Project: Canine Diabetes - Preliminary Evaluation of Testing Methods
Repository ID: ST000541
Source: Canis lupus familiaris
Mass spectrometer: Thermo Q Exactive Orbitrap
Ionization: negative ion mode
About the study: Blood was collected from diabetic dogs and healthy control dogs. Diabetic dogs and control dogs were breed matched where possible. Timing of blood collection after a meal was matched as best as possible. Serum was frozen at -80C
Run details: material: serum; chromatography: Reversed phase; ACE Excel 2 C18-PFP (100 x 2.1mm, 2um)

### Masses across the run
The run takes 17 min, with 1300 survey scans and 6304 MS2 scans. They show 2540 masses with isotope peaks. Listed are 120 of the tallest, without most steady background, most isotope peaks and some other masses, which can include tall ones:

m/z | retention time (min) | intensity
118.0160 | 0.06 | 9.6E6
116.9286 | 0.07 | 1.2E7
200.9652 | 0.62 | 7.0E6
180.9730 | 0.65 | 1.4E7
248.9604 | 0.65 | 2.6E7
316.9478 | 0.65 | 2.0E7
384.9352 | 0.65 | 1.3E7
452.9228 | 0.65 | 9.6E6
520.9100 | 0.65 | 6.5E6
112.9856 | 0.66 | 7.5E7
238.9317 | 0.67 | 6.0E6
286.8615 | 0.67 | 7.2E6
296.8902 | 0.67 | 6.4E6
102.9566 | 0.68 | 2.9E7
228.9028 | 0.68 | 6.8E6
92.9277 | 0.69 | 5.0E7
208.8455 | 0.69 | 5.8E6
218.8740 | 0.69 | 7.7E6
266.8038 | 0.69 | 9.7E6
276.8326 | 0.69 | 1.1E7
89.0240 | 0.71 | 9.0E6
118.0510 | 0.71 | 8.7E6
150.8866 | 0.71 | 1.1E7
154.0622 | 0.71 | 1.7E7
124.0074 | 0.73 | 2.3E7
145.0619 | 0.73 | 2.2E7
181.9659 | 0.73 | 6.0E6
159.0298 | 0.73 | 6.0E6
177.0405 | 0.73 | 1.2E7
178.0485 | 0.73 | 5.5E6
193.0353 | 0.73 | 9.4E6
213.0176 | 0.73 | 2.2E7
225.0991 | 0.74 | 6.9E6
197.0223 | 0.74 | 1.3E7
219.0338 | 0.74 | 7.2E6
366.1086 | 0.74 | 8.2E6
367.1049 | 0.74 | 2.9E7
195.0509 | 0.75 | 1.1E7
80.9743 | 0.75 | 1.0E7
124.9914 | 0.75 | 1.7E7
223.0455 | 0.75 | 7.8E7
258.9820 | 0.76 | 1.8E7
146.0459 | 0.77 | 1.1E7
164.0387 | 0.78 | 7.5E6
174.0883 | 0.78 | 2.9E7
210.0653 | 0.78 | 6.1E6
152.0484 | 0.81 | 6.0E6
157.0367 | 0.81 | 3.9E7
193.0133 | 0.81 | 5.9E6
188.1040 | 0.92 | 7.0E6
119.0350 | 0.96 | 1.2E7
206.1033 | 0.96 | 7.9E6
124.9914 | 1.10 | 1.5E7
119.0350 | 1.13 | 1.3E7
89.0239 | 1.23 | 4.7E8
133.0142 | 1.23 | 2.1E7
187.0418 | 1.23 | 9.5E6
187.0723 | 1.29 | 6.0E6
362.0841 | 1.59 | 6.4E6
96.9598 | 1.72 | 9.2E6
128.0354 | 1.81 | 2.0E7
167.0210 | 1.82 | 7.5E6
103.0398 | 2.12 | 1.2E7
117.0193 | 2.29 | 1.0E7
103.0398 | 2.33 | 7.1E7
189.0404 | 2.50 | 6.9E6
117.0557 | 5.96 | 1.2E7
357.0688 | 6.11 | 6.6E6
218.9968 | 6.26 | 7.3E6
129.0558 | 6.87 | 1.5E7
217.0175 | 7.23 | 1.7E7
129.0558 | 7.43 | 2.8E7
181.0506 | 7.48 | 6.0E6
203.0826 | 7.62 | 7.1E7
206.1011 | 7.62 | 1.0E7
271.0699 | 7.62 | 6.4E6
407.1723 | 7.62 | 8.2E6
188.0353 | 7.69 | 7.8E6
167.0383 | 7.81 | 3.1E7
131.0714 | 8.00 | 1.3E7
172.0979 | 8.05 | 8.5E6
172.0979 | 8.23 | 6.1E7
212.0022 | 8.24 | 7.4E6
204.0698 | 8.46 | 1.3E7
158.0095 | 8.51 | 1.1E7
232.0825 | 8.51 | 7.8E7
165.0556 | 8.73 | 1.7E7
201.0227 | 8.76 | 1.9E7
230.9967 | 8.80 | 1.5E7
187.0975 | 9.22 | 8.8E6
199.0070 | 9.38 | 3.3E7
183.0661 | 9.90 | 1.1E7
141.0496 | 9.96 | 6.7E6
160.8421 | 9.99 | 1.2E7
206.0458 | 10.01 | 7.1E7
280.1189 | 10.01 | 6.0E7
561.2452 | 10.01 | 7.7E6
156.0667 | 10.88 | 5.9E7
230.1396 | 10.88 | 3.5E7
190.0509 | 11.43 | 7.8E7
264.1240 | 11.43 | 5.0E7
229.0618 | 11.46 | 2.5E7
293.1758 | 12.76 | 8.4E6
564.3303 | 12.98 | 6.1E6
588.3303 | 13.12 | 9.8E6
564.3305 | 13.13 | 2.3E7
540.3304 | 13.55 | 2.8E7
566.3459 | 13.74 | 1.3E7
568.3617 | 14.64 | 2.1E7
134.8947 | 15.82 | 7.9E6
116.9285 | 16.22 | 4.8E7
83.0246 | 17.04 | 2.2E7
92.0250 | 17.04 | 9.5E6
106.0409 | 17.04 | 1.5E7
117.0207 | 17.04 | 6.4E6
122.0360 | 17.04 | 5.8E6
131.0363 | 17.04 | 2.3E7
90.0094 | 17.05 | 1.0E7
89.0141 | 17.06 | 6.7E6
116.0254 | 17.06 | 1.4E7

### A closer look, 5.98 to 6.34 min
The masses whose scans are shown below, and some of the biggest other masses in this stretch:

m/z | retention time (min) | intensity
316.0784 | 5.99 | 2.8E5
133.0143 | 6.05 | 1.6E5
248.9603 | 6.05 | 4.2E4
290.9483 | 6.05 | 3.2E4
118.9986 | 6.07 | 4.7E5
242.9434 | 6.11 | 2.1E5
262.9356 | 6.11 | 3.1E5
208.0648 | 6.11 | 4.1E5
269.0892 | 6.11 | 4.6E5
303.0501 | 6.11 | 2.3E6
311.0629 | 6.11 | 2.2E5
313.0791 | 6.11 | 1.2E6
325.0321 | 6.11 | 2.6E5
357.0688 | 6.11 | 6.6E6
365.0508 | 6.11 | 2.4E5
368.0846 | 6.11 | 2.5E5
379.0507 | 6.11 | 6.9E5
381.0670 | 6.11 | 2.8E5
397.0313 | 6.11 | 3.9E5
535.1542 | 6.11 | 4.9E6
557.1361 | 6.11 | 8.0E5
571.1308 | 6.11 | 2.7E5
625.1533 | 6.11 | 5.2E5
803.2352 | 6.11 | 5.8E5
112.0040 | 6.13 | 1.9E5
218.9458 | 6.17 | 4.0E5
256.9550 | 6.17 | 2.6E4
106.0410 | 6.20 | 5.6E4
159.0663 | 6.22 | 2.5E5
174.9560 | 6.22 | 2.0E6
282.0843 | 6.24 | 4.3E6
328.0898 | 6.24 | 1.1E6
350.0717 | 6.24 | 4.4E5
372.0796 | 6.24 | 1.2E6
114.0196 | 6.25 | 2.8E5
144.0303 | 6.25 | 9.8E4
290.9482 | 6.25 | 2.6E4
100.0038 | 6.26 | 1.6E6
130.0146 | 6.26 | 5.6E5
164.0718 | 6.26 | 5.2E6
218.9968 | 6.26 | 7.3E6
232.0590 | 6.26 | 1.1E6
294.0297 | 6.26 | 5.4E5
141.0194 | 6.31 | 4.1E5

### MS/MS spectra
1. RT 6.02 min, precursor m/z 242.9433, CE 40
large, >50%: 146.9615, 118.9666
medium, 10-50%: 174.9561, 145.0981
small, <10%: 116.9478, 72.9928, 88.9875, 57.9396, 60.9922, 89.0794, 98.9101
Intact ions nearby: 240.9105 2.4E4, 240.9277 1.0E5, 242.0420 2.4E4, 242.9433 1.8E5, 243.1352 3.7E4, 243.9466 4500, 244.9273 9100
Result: Reads as inorganic or metal-containing ion. Estimated probability 0.80.

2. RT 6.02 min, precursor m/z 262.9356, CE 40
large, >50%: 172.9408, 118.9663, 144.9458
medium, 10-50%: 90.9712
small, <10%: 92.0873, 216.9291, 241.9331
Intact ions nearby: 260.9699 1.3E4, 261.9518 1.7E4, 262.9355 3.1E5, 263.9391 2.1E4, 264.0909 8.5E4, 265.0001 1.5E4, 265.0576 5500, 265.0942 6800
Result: Reads as inorganic or metal-containing ion. Estimated probability 0.80.

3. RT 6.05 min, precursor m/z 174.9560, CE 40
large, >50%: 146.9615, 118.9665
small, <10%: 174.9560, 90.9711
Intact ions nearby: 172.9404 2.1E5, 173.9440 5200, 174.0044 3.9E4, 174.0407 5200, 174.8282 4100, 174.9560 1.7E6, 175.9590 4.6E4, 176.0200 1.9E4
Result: Reads as calcium adduct ion (CaC3H3O6-). Estimated probability 0.89.

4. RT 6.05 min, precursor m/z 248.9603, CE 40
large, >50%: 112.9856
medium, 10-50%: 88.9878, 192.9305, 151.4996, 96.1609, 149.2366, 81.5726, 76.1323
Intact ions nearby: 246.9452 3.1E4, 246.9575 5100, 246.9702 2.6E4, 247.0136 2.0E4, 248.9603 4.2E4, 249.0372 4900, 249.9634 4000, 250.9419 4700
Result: Reads as inorganic or metal-containing ion. Estimated probability 0.80.

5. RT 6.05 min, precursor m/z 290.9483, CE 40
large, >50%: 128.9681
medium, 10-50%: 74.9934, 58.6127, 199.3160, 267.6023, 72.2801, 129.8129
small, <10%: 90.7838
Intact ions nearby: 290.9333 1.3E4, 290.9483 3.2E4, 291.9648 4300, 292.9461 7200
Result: Reads as inorganic or metal-containing ion. This scan alone may not settle the call. Estimated probability 0.78.

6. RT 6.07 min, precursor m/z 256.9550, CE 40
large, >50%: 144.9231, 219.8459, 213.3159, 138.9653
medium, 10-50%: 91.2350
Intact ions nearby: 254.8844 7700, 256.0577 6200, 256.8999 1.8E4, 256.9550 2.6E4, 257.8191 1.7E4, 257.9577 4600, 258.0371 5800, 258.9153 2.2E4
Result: Reads as inorganic or metal-containing ion. This scan alone may not settle the call. Estimated probability 0.78.

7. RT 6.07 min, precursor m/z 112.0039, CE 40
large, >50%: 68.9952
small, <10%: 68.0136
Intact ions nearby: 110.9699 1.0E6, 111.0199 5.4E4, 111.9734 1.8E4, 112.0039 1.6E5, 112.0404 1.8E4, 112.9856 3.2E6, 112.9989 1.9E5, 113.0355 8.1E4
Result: Ion C4H2NO3-, likely [M-H]- of C4H3NO3; structure open. Much of the strong signal is not assigned to this ion.

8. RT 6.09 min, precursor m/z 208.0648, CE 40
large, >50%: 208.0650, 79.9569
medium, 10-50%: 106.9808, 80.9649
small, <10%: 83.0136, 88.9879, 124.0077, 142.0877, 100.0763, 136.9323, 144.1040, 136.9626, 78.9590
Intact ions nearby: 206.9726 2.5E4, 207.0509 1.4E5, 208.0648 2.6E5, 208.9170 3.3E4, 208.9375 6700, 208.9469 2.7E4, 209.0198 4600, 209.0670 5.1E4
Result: Ion C7H14NO4S-, likely [M-H]- of C7H15NO4S; structure open. Estimated probability 0.97.
Peak assignments:
  80.9649 HO3S-
  83.0136 C4H3O2-
  88.9879 C2HO4-
  106.9808 C2H3O3S-
  124.0077 C2H6NO3S- loss of C5H8O
  208.0650 C7H14NO4S- (precursor)

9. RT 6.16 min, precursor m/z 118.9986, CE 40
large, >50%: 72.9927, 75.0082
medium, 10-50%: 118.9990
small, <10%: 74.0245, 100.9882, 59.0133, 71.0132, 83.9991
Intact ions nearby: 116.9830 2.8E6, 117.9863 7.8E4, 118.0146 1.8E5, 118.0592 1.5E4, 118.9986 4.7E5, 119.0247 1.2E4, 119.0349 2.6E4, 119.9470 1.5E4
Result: Ion formula C3H3O5-; adduct and structure open. Estimated probability 1.00.
Peak assignments:
  72.9927 C2HO3- loss of CH2O2
  75.0082 C2H3O3- loss of CO2
  100.9882 C3HO4- loss of H2O
  118.9990 C3H3O5- (precursor)

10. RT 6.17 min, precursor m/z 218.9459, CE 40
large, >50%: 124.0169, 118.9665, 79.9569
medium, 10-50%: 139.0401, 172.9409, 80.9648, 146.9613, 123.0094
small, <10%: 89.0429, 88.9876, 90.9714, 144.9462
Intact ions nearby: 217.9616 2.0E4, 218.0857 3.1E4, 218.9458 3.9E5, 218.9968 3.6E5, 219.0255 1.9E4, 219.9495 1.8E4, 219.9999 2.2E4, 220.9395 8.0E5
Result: Reads as inorganic or metal-containing ion. This scan alone may not settle the call. Estimated probability 0.78.

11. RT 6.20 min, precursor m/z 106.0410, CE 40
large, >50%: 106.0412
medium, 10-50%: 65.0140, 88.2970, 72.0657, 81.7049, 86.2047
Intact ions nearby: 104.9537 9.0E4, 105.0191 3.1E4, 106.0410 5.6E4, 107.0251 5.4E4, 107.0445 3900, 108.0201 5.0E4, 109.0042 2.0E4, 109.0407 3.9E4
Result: Ion formula C5H4N3-; adduct and structure open. This scan alone may not settle the call.

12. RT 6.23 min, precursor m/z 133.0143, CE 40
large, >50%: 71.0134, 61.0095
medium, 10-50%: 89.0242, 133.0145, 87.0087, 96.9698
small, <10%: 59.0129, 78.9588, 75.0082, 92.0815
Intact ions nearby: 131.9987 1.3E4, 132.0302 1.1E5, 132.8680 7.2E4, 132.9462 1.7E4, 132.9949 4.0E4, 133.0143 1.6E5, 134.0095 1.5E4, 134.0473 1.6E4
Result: Ion formula C4H5O5-; adduct and structure open. Estimated probability 1.00.
Peak assignments:
  59.0129 C2H3O2- loss of C2H2O3
  71.0134 C3H3O2- loss of CH2O3
  75.0082 C2H3O3- loss of C2H2O2
  87.0087 C3H3O3- loss of CH2O2
  89.0242 C3H5O3- loss of CO2
  133.0145 C4H5O5- (precursor)

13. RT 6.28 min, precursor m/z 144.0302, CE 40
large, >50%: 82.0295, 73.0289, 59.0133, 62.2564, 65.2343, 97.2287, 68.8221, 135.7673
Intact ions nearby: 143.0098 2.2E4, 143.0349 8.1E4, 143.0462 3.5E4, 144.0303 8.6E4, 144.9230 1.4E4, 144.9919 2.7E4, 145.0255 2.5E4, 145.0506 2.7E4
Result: Ion formula C5H6NO4-; adduct and structure open. Estimated probability 0.99.
Peak assignments:
  59.0133 C2H3O2- loss of C3H3NO2
  73.0289 C3H5O2- loss of C2HNO2
  82.0295 C4H4NO- loss of CH2O3

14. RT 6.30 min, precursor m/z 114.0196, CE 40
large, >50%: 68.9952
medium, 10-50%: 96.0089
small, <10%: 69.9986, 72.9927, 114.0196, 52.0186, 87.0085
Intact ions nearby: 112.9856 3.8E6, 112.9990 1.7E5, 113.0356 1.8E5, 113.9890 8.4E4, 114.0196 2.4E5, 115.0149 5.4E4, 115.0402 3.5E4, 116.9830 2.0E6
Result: Ion C4H4NO3-, likely [M-H]- of C4H5NO3; structure open. Much of the strong signal is not assigned to this ion.

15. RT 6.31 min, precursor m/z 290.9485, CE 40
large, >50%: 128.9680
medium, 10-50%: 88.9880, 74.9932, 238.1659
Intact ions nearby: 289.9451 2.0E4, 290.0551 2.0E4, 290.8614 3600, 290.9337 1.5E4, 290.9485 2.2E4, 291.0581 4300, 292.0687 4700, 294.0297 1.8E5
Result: Reads as inorganic or metal-containing ion. Estimated probability 0.80. The spectrum may be mixed.

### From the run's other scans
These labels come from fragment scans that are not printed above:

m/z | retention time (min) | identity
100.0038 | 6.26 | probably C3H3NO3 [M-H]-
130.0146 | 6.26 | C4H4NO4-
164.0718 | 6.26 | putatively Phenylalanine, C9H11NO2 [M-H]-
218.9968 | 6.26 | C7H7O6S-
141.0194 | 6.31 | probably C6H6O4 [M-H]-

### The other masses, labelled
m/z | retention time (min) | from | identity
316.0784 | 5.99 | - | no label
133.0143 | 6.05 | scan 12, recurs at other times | C4H5O5- (perhaps background, or a peak's tail)
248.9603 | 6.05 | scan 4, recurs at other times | probably an inorganic or metal-containing ion (perhaps background, or a peak's tail)
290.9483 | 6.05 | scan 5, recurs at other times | probably an inorganic or metal-containing ion (perhaps background, or a peak's tail)
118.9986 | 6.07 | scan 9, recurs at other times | C3H3O5- (perhaps background, or a peak's tail)
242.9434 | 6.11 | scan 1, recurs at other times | probably an inorganic or metal-containing ion (perhaps background, or a peak's tail)
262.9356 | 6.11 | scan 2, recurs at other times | probably an inorganic or metal-containing ion (perhaps background, or a peak's tail)
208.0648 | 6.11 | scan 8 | probably C7H15NO4S [M-H]-
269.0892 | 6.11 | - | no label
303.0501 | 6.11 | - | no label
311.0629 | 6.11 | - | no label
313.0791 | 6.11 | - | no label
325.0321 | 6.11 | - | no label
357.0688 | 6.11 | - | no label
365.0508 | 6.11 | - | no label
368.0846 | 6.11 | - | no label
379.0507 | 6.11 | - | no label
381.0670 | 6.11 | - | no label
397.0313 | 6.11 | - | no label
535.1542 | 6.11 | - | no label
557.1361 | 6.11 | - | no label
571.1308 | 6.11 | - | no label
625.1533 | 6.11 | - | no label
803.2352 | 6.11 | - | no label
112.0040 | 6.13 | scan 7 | probably C4H3NO3 [M-H]- (the spectrum may be mixed)
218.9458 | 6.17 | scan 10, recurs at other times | probably an inorganic or metal-containing ion (perhaps background, or a peak's tail)
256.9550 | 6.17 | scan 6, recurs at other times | probably an inorganic or metal-containing ion (perhaps background, or a peak's tail)
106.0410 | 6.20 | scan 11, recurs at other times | probably C5H4N3- (perhaps background, or a peak's tail)
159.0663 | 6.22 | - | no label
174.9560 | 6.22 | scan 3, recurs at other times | probably a calcium adduct ion (perhaps background, or a peak's tail)
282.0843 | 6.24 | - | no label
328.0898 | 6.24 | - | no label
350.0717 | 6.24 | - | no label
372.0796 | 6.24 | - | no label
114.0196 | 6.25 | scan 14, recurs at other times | probably C4H5NO3 [M-H]- (the spectrum may be mixed) (perhaps background, or a peak's tail)
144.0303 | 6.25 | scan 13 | C5H6NO4-
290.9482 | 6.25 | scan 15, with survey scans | probably an isotope peak of 288.9495
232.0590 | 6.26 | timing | probably [M-H+HCOONa]- of the molecule that gives 164.0718 (putatively Phenylalanine)
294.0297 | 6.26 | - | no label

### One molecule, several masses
- At 6.26 min, 2 masses probably come from one molecule, putatively Phenylalanine (C9H11NO2): 164.0718 [M-H]- and 232.0590 [M-H+HCOONa]-.